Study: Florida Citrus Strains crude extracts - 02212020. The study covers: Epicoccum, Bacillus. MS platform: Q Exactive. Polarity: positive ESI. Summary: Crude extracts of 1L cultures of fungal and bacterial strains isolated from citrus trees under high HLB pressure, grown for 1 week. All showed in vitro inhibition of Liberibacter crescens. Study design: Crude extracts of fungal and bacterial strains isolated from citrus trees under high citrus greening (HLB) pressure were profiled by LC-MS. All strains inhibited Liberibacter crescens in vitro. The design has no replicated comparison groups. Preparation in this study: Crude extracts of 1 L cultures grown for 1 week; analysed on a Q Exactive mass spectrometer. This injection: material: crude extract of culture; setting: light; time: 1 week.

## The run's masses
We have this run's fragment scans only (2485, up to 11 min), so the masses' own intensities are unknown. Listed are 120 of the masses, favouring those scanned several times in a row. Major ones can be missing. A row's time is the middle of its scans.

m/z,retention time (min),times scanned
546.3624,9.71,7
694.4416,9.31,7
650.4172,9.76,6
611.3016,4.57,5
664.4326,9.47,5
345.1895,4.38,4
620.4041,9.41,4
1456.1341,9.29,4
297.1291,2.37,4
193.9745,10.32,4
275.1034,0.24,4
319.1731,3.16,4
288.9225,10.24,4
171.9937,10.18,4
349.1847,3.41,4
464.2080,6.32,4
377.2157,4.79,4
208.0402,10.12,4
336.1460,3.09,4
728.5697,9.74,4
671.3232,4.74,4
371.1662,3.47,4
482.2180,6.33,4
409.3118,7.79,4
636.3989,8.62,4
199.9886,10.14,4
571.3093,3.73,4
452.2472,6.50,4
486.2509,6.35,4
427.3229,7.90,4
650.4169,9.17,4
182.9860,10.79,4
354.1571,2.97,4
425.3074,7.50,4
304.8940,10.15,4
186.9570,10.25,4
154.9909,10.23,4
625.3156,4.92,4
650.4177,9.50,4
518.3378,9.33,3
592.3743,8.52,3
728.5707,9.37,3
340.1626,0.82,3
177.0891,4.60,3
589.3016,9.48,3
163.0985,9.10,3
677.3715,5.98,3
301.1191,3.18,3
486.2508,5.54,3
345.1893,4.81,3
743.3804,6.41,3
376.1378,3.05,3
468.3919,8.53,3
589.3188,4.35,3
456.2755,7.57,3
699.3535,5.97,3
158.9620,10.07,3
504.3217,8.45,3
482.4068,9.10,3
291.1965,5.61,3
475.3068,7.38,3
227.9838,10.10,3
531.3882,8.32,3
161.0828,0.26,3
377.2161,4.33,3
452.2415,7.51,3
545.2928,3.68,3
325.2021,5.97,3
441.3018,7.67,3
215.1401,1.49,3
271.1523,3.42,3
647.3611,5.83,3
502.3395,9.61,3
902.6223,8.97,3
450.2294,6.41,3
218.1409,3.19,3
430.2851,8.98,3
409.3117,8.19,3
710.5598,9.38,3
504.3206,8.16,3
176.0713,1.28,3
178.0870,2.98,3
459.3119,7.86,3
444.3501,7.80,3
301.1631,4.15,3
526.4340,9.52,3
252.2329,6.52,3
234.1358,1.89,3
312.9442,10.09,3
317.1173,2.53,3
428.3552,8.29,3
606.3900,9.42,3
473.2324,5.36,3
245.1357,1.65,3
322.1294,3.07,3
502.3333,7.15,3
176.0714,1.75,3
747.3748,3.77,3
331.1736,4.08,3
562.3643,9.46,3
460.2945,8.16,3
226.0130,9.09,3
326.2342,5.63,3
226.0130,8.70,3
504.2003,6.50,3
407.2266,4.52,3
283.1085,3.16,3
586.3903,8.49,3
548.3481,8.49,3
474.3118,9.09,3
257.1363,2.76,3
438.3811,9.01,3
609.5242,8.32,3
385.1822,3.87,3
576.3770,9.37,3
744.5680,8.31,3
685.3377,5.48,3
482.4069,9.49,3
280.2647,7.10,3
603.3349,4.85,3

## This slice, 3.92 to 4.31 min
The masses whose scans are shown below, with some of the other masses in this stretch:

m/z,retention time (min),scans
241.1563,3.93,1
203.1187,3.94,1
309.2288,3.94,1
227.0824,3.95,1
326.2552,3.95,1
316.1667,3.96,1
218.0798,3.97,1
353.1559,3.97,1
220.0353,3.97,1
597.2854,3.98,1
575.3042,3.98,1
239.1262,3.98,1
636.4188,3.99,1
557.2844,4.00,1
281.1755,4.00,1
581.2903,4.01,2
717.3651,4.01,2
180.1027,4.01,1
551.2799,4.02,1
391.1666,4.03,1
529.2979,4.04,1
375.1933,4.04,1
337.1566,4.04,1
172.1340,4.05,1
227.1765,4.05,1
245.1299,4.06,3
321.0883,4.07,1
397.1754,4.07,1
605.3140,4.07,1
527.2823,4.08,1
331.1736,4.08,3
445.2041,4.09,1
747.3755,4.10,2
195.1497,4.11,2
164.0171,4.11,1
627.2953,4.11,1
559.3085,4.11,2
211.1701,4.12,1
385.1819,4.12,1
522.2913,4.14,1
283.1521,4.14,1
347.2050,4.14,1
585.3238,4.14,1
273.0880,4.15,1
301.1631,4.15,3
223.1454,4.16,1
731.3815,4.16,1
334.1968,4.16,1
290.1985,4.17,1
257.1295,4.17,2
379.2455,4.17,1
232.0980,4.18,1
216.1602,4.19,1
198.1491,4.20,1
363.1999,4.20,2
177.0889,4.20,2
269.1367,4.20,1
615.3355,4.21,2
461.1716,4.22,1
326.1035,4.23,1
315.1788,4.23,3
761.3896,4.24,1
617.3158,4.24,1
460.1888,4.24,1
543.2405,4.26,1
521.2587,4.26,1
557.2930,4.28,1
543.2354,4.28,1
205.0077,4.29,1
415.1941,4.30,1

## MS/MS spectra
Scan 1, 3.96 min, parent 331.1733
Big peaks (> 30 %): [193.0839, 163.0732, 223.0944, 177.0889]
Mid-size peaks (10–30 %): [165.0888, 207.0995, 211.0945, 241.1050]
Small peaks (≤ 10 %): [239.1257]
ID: Ion formula probably C12H23N6O5+. A better scan would help confirm this. Estimated probability 0.76.
Peaks:
193.0839: C6H13N2O5+ (C6H10N4 lost)
207.0995: C7H15N2O5+ (C5H8N4 lost)
211.0945: C7H11N6O2+ (C5H12O3 lost)
239.1257: C9H15N6O2+ (C3H8O3 lost)
241.1050: C8H13N6O3+ (C4H10O2 lost)
Chance of each structure:
COCN(COC)c1nc(NC=O)nc(N(COC)COC)n1 as [M+H]+ 0.06
COCN(CO)c1nc(N(CO)COC)nc(N(CO)COC)n1 as [M+H-H2O]+ 0.04
COCN(CO)c1nc(N(CO)CO)nc(N(COC)COC)n1 as [M+H-H2O]+ 0.03
not listed 0.87

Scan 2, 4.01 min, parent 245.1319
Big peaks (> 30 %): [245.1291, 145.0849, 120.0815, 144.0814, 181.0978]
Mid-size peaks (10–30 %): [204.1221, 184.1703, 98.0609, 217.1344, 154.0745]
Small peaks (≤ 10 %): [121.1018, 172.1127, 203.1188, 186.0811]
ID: Fragments with one fitting formula: 121.1018 C9H13+, 98.0609 C5H8NO+.

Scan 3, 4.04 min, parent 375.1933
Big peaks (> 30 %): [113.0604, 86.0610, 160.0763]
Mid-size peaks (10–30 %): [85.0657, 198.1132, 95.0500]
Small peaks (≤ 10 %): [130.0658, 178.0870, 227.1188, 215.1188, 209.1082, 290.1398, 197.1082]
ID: Ion C20H27N2O5+, likely [M+H]+ of C20H26N2O5; structure open. Estimated probability 0.79.
Peaks:
85.0657: C5H9O+
86.0610: C4H8NO+
95.0500: C6H7O+
113.0604: C6H9O2+
130.0658: C9H8N+
160.0763: C10H10NO+
178.0870: C10H12NO2+ (C10H15NO3 lost)
197.1082: C13H13N2+ (C7H14O5 lost)
198.1132: C10H16NO3+ (C10H11NO2 lost)
209.1082: C14H13N2+ (C6H14O5 lost)
215.1188: C13H15N2O+ (C7H12O4 lost)
227.1188: C14H15N2O+ (C6H12O4 lost)
290.1398: C16H20NO4+ (C4H7NO lost)

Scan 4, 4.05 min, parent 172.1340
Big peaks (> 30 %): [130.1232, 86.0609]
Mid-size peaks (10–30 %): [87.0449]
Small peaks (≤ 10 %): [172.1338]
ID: Ion C9H18NO2+, likely [M+H]+ of C9H17NO2; structure open. Estimated probability 0.85.
Peaks:
86.0609: C4H8NO+ (C5H10O lost)
87.0449: C4H7O2+ (C5H11N lost)
130.1232: C7H16NO+ (C2H2O lost)
172.1338: C9H18NO2+ precursor

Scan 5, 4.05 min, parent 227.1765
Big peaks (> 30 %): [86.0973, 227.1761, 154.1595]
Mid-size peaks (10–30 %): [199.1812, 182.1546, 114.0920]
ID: [M+H]+ of C12H22N2O2; a weak lead is Cyclo(L-leucyl-leucyl), CC(C)CC1NC(=O)C(CC(C)C)NC1=O or something close to it. Estimated probability 0.51. Class: Carboxylic acids and derivatives.
Peaks:
86.0973: C5H12N+ (C7H11NO2 lost)
114.0920: C6H12NO+ (C6H11NO lost)
154.1595: C10H20N+ (C2H3NO2 lost)
182.1546: C11H20NO+ (CH3NO lost)
199.1812: C11H23N2O+ (CO lost)
227.1761: C12H23N2O2+ precursor

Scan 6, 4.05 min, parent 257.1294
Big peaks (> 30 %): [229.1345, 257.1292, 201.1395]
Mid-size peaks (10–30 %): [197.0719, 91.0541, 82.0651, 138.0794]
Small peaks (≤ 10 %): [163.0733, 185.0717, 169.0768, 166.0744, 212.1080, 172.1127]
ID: Composition C15H17N2O2+; not identified further. Estimated probability 0.99. Class: Carboxylic acids and derivatives.
Peaks:
82.0651: C5H8N+ (C10H9NO2 lost)
91.0541: C7H7+ (C8H10N2O2 lost)
138.0794: C7H10N2O+•
169.0768: C11H9N2+ (C4H8O2 lost)
172.1127: C12H14N+ (C3H3NO2 lost)
185.0717: C11H9N2O+ (C4H8O lost)
197.0719: C12H9N2O+ (C3H8O lost)
201.1395: C13H17N2+ (C2O2 lost)
212.1080: C14H14NO+ (CH3NO lost)
229.1345: C14H17N2O+ (CO lost)
257.1292: C15H17N2O2+ precursor

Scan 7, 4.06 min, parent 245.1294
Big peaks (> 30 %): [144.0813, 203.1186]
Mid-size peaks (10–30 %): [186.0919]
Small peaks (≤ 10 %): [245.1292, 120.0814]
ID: Composition C14H17N2O2+; not identified further. Estimated probability 0.90.
Peaks:
120.0814: C8H10N+ (C6H7NO2 lost)
144.0813: C10H10N+ (C4H7NO2 lost)
186.0919: C12H12NO+ (C2H5NO lost)
203.1186: C12H15N2O+ (C2H2O lost)
245.1292: C14H17N2O2+ precursor

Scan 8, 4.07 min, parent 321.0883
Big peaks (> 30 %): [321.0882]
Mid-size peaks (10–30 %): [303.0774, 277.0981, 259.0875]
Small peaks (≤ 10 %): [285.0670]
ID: Ion C18H13N2O4+, likely [M+H]+ of C18H12N2O4; structure open. Estimated probability 0.95.
Peaks:
259.0875: C17H11N2O+ (CH2O3 lost)
277.0981: C17H13N2O2+ (CO2 lost)
303.0774: C18H11N2O3+ (H2O lost)
321.0882: C18H13N2O4+ precursor

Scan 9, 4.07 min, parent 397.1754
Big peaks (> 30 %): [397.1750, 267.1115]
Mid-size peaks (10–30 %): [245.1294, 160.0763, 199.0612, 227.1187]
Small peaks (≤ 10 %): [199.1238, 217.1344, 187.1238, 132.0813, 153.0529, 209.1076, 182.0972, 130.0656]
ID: Appears at about the same time as scan 3, and together they fit one molecule, C20H26N2O5, as [M+H]+ there and [M+Na]+ here. So this ion is probably C20H26N2NaO5+.
Peaks:
130.0656: C9H8N+
132.0813: C9H10N+
153.0529: C6H10NaO3+
160.0763: C10H10NO+
182.0972: C13H12N+
187.1238: C12H15N2+
199.0612: C9H11O5+ (C11H15N2Na lost)
199.1238: C13H15N2+ (C7H11NaO5 lost)
209.1076: C14H13N2+ (C6H13NaO5 lost)
217.1344: C13H17N2O+ (C7H9NaO4 lost)
227.1187: C14H15N2O+ (C6H11NaO4 lost)
245.1294: C14H17N2O2+ (C6H9NaO3 lost)
267.1115: C14H16N2NaO2+ (C6H10O3 lost)
397.1750: C20H26N2NaO5+ precursor

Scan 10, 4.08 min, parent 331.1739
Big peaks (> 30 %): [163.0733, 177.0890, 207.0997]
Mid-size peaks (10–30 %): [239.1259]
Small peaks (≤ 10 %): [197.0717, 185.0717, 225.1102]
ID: Ion formula probably C12H23N6O5+. Estimated probability 0.78.
Peaks:
163.0733: C6H7N6+
177.0890: C7H9N6+
207.0997: C7H15N2O5+ (C5H8N4 lost)
225.1102: C8H13N6O2+ (C4H10O3 lost)
239.1259: C9H15N6O2+ (C3H8O3 lost)
Chance of each structure:
COCN(COC)c1nc(NC=O)nc(N(COC)COC)n1 as [M+H]+ 0.08
COCN(CO)c1nc(N(CO)COC)nc(N(CO)COC)n1 as [M+H-H2O]+ 0.06
COCN(CO)c1nc(N(CO)CO)nc(N(COC)COC)n1 as [M+H-H2O]+ 0.03
not listed 0.83

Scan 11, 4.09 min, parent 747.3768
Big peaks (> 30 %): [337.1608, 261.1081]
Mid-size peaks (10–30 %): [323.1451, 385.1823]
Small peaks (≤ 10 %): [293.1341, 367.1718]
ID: Ion formula probably C26H52N12NaO12+. Estimated probability 0.81.

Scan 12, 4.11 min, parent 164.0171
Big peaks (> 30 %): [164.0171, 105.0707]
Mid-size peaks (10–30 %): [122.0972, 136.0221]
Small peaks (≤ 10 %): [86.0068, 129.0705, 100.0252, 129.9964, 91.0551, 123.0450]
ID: Neutral losses: CO to 136.0221.

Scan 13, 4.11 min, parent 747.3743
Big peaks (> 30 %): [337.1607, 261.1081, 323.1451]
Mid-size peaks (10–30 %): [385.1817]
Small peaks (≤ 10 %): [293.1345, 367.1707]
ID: Ion formula probably C26H52N12NaO12+. Estimated probability 0.81.

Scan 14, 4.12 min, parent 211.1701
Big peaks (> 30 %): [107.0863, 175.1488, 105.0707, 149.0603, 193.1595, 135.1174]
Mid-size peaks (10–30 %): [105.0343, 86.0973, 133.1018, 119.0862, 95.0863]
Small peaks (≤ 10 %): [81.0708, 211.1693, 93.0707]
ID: Neutral losses: H2O to 193.1595, 2 H2O to 175.1488. Fragments with one fitting formula: 135.1174 C10H15+, 107.0863 C8H11+, 95.0863 C7H11+, 93.0707 C7H9+, 81.0708 C6H9+.

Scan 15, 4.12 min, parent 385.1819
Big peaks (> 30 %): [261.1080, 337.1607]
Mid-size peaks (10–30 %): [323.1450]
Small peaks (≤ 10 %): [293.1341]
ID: Ion formula probably C13H26N6NaO6+. Estimated probability 0.67.
Peaks:
293.1341: C10H18N6NaO3+ (C3H8O3 lost)
323.1450: C11H20N6NaO4+ (C2H6O2 lost)
337.1607: C12H22N6NaO4+ (CH4O2 lost)
Chance of each structure for C13H26N6O6 [M+Na]+:
COCN(COC)c1nc(N(CO)CO)nc(N(COC)COC)n1 0.32
COCN(CO)c1nc(N(CO)COC)nc(N(COC)COC)n1 0.12
not listed 0.56

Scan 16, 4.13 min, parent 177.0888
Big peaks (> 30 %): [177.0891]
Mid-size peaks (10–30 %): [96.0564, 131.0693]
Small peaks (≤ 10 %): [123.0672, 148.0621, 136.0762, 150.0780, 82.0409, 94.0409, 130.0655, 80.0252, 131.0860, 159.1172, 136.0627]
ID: Neutral losses: HCN to 150.0780. Fragments with one fitting formula: 150.0780 C6H8N5+, 136.0762 C8H10NO+, 136.0627 C5H6N5+, 130.0655 C9H8N+, 123.0672 C5H7N4+, 96.0564 C4H6N3+. Possible markers: 136.0762 (tyrosine immonium).

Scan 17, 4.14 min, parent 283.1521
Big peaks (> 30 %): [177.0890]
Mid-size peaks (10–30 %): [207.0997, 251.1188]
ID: Ion formula probably C11H19N6O3+. Another ion of the same compound would help confirm this. Estimated probability 0.52.
Peaks:
177.0890: C7H9N6+ (C4H10O3 lost)
207.0997: C8H11N6O+ (C3H8O2 lost)

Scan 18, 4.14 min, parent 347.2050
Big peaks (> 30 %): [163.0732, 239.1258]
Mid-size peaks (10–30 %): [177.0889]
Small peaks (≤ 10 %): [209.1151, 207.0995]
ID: Tentatively COCNc1nc(N(COC)COC)nc(N(COC)COC)n1 (C13H26N6O5, [M+H]+). Estimated probability 0.69. Class: Triazines.
Peaks:
207.0995: C7H15N2O5+ (C6H12N4 lost)
209.1151: C7H17N2O5+ (C6H10N4 lost)
Chance of each structure for C13H26N6O5 [M+H]+:
COCNc1nc(N(COC)COC)nc(N(COC)COC)n1 0.69
not listed 0.31

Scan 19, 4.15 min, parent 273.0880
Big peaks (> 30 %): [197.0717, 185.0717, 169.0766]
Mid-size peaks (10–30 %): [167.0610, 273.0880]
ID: Ion C14H13N2O4+, likely [M+H]+ of C14H12N2O4; structure open. Estimated probability 0.73. Class: Harmala alkaloids.
Peaks:
167.0610: C11H7N2+ (C3H6O4 lost)
169.0766: C11H9N2+ (C3H4O4 lost)
185.0717: C11H9N2O+ (C3H4O3 lost)
197.0717: C12H9N2O+ (C2H4O3 lost)
273.0880: C14H13N2O4+ precursor

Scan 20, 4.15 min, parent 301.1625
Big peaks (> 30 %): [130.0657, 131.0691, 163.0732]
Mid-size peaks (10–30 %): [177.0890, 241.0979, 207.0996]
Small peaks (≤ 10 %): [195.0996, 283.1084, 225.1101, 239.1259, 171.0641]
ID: Ion C11H21N6O4+, likely [M+H]+ of C11H20N6O4; structure open. A better scan would help confirm this. Estimated probability 0.82.
Peaks:
195.0996: C7H11N6O+ (C4H10O3 lost)
207.0996: C8H11N6O+
225.1101: C8H13N6O2+ (C3H8O2 lost)
239.1259: C9H15N6O2+ (C2H6O2 lost)
Chance of each structure:
COCNc1nc(N(CO)COC)nc(N(CO)COC)n1 as [M+H-H2O]+ 0.15
COCNc1nc(NC(C)=O)nc(N(COC)COC)n1 as [M+H]+ 0.06
COCN(CO)c1nc(NCO)nc(N(COC)COC)n1 as [M+H-H2O]+ 0.05
COCNc1nc(N(C)COC)nc(N(C=O)COC)n1 as [M+H]+ 0.03
not listed 0.71

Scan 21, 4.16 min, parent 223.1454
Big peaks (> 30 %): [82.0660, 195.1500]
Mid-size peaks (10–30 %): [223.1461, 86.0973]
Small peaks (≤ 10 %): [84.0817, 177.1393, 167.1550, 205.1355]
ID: Composition C12H19N2O2+; not identified further. Estimated probability 0.94. Class: Carboxylic acids and derivatives.
Peaks:
82.0660: C5H8N+ (C7H11NO2 lost)
84.0817: C5H10N+ (C7H9NO2 lost)
86.0973: C5H12N+ (C7H7NO2 lost)
167.1550: C10H19N2+ (C2O2 lost)
177.1393: C11H17N2+ (CH2O2 lost)
195.1500: C11H19N2O+ (CO lost)
205.1355: C12H17N2O+ (H2O lost)
223.1461: C12H19N2O2+ precursor

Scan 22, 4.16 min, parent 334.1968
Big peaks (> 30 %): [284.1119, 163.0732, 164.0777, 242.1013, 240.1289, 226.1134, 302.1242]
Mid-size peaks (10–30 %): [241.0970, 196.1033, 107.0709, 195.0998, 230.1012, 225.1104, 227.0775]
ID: Fragments with one fitting formula: 107.0709 C4H11O3+.

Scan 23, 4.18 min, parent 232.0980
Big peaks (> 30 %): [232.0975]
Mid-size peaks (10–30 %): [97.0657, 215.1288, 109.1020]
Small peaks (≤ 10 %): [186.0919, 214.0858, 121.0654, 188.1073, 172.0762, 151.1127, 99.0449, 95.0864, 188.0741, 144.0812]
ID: Composition C13H14NO3+; not identified further. Estimated probability 0.95.
Peaks:
95.0864: C7H11+ (C6H3NO3 lost)
97.0657: C6H9O+ (C7H5NO2 lost)
99.0449: C5H7O2+ (C8H7NO lost)
121.0654: C8H9O+ (C5H5NO2 lost)
144.0812: C10H10N+ (C3H4O3 lost)
172.0762: C11H10NO+ (C2H4O2 lost)
186.0919: C12H12NO+ (CH2O2 lost)
188.1073: C12H14NO+ (CO2 lost)
232.0975: C13H14NO3+ precursor
Chance of each structure for C13H13NO3 [M+H]+:
3-(4-hydroxy-2-methylquinolin-3-yl)propanoic acid, Cc1nc2ccccc2c(O)c1CCC(=O)O 0.07
Cc1ccc(-c2c(C(=O)O)cc3n2CCC3)o1 (in silico) 0.05
Pestallic acid G, CC(=CCC(=O)O)c1cc2cc(N)ccc2o1 0.03
not listed 0.85

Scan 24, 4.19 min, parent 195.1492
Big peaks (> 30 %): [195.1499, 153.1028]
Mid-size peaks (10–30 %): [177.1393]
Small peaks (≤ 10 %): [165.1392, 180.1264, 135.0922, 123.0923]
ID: Composition C11H19N2O+; not identified further. Estimated probability 0.99.
Peaks:
123.0923: C7H11N2+ (C4H8O lost)
135.0922: C8H11N2+ (C3H8O lost)
153.1028: C8H13N2O+ (C3H6 lost)
165.1392: C10H17N2+ (CH2O lost)
177.1393: C11H17N2+ (H2O lost)
180.1264: C10H16N2O+•
195.1499: C11H19N2O+ precursor

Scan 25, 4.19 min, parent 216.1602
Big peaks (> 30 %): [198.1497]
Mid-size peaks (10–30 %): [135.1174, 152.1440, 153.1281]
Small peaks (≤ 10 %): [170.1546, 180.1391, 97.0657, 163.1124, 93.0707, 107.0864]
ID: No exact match. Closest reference: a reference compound, CCCC(C)CC(CN)CC(=O)O ([M+H]+ 188.1645), shifted by +27.9949 (+CO). Ion C11H22NO3+, neutral C11H21NO3. The scaffold is a hypothesis.
Peaks:
93.0707: C7H9+
97.0657: C6H9O+ (C5H13NO2 lost)
107.0864: C8H11+
135.1174: C10H15+
152.1440: C10H18N+ (CH2O2 + H2O lost)
153.1281: C10H17O+ (CH5NO2 lost)
163.1124: C11H15O+ (2 H2O + NH3 lost)
170.1546: C10H20NO+ (CH2O2 lost)
180.1391: C11H18NO+ (2 H2O lost)
198.1497: C11H20NO2+ (H2O lost)

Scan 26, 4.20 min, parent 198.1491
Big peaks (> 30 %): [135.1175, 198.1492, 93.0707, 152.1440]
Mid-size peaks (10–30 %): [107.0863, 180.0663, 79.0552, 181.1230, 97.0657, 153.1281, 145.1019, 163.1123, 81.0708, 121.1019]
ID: Appears at about the same time as scan 25, and together they fit one molecule, C11H21NO3, as [M+H]+ there and [M+H-H2O]+ here. So this ion is probably C11H20NO2+.
Peaks:
79.0552: C6H7+ (C5H13NO2 lost)
81.0708: C6H9+ (C5H11NO2 lost)
93.0707: C7H9+ (C4H11NO2 lost)
97.0657: C6H9O+ (C5H11NO lost)
107.0863: C8H11+ (C3H9NO2 lost)
121.1019: C9H13+ (C2H7NO2 lost)
135.1175: C10H15+ (CH5NO2 lost)
145.1019: C11H13+ (2 H2O + NH3 lost)
152.1440: C10H18N+ (CH2O2 lost)
153.1281: C10H17O+ (CH3NO lost)
163.1123: C11H15O+ (H2O + NH3 lost)
181.1230: C11H17O2+ (NH3 lost)
198.1492: C11H20NO2+ precursor

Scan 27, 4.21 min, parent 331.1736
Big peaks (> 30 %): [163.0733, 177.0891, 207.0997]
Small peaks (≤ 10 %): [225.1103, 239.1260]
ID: Ion formula probably C12H23N6O5+. Estimated probability 0.78.
Peaks:
163.0733: C6H7N6+
177.0891: C7H9N6+
225.1103: C8H13N6O2+ (C4H10O3 lost)
239.1260: C9H15N6O2+ (C3H8O3 lost)
Chance of each structure:
COCN(COC)c1nc(NC=O)nc(N(COC)COC)n1 as [M+H]+ 0.08
COCN(CO)c1nc(N(CO)COC)nc(N(CO)COC)n1 as [M+H-H2O]+ 0.06
COCN(CO)c1nc(N(CO)CO)nc(N(COC)COC)n1 as [M+H-H2O]+ 0.03
not listed 0.83

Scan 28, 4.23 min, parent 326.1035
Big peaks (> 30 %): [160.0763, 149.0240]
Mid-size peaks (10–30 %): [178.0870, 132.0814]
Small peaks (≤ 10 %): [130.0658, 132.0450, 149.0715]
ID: Level 4: C18H15NO5 | [M+H]+.
Peaks:
130.0658: C9H8N+ (C9H8O5 lost)
132.0450: C8H6NO+ (C10H10O4 lost)
132.0814: C9H10N+ (C9H6O5 lost)
149.0240: C8H5O3+ (C10H11NO2 lost)
160.0763: C10H10NO+ (C8H6O4 lost)
178.0870: C10H12NO2+ (C8H4O3 lost)

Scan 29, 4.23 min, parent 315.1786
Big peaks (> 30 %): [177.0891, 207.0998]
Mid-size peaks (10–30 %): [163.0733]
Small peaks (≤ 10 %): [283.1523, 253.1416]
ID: Ion formula probably C12H23N6O4+. Another ion of the same compound would help confirm this.

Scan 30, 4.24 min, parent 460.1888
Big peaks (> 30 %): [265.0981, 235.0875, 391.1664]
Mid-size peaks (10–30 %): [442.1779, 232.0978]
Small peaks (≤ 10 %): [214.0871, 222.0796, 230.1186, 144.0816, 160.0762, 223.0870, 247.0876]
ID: Ion C26H26N3O5+; neutral C26H25N3O5, RDBE 16; structure open.
Peaks:
144.0816: C10H10N+
160.0762: C10H10NO+
214.0871: C13H12NO2+
223.0870: C14H11N2O+
230.1186: C14H16NO2+
232.0978: C13H14NO3+
235.0875: C15H11N2O+
247.0876: C16H11N2O+
265.0981: C16H13N2O2+ (C10H13NO3 lost)
391.1664: C23H23N2O4+ (C3H3NO lost)
442.1779: C26H24N3O4+ (H2O lost)

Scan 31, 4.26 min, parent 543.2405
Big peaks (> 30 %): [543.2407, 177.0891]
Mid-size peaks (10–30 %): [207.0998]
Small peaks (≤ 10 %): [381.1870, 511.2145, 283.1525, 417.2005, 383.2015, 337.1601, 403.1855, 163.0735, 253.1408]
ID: Neutral losses: CH4O to 511.2145, C6H10O5 to 381.1870.

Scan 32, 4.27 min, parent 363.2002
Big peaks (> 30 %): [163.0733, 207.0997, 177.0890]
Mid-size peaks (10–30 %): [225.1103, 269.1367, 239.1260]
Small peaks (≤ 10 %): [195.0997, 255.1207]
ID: Ion C13H27N6O6+, likely [M+H]+ of C13H26N6O6; structure open. Estimated probability 0.94. Class: Organonitrogen compounds.
Peaks:
163.0733: C6H7N6+
177.0890: C7H9N6+
195.0997: C7H11N6O+
225.1103: C7H17N2O6+ (C6H10N4 lost)
239.1260: C8H19N2O6+ (C5H8N4 lost)
269.1367: C10H17N6O3+
Chance of each structure for C13H26N6O6 [M+H]+:
COCN(CO)c1nc(N(CO)COC)nc(N(COC)COC)n1 0.46
COCN(COC)c1nc(N(CO)CO)nc(N(COC)COC)n1 0.23
not listed 0.31

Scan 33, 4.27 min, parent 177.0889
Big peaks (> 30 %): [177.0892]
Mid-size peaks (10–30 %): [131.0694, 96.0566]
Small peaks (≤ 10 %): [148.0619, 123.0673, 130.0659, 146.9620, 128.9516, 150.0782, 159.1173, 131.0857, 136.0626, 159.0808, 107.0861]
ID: Ion formula probably C7H9N6+. Possibly formed in the source.

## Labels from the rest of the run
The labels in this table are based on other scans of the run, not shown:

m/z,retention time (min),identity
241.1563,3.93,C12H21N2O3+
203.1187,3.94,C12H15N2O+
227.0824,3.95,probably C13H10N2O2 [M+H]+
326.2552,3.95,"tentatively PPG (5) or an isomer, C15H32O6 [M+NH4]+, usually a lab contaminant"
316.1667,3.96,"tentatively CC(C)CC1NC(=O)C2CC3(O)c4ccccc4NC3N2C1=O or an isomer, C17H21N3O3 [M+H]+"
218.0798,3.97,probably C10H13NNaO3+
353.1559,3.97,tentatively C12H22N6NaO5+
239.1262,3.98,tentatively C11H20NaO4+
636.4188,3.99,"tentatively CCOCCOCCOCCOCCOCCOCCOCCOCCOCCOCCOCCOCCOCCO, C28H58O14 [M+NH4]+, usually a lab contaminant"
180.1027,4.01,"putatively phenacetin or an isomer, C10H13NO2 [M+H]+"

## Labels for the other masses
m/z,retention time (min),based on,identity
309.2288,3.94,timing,"probably [M+H]+ of the molecule that gives 326.2552 (tentatively PPG (5) or an isomer), usually a lab contaminant"
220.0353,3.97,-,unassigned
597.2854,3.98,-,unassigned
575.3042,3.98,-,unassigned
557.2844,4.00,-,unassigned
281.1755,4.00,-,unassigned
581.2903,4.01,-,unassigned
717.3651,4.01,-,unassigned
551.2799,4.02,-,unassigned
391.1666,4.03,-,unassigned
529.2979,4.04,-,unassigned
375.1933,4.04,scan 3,probably C20H26N2O5 [M+H]+
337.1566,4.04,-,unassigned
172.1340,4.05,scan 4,probably C9H17NO2 [M+H]+
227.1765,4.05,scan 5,"tentatively Cyclo(L-leucyl-leucyl) or an isomer, C12H22N2O2 [M+H]+"
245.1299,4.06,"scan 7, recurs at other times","C14H17N2O2+ (perhaps background, or a peak's tail)"
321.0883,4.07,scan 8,probably C18H12N2O4 [M+H]+
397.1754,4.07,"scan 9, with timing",probably [M+Na]+ of the molecule that gives 375.1933 (C20H26N2O5)
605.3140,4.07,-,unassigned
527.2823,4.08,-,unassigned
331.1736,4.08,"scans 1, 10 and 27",tentatively C12H23N6O5+
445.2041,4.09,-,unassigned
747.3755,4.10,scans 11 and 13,tentatively C26H52N12NaO12+
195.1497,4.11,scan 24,C11H19N2O+
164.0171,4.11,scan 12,unassigned
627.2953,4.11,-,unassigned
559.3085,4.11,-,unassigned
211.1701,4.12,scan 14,unassigned
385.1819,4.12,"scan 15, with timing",probably [M+Na]+ of the molecule that gives 363.1999 (C13H26N6O6)
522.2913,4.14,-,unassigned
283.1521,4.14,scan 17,tentatively C11H19N6O3+
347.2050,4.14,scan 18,"tentatively COCNc1nc(N(COC)COC)nc(N(COC)COC)n1, C13H26N6O5 [M+H]+, usually a lab contaminant"
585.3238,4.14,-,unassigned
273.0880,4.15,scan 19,probably C14H12N2O4 [M+H]+
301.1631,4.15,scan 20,probably C11H20N6O4 [M+H]+
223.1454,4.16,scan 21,C12H19N2O2+
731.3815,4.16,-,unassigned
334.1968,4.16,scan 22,unassigned
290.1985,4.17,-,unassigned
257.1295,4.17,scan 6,C15H17N2O2+
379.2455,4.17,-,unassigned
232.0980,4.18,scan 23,C13H14NO3+
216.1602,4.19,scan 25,probably C11H21NO3 [M+H]+
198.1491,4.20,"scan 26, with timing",probably [M+H-H2O]+ of the molecule that gives 216.1602 (C11H21NO3)
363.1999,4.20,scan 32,probably C13H26N6O6 [M+H]+
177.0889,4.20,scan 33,tentatively C7H9N6+
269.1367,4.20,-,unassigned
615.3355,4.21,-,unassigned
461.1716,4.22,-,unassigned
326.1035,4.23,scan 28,probably C18H15NO5 [M+H]+
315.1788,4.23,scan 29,tentatively C12H23N6O4+
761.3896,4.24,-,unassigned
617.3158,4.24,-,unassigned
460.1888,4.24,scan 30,C26H26N3O5+
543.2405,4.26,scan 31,unassigned
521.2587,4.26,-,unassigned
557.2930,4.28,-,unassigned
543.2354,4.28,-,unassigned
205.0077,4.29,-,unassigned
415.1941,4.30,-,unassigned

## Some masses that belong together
- At 3.95 min, 2 masses probably come from one molecule, tentatively PPG (5) or an isomer (C15H32O6), usually a lab contaminant: 326.2552 [M+NH4]+ and 309.2288 [M+H]+.
- At 4.04 min, 2 masses probably come from one molecule, C20H26N2O5: 375.1933 [M+H]+ and 397.1754 [M+Na]+.
- At 4.19 min, 2 masses probably come from one molecule, C11H21NO3: 216.1602 [M+H]+ and 198.1491 [M+H-H2O]+.
- At 4.20 min, 2 masses probably come from one molecule, C13H26N6O6: 363.1999 [M+H]+ and 385.1819 [M+Na]+.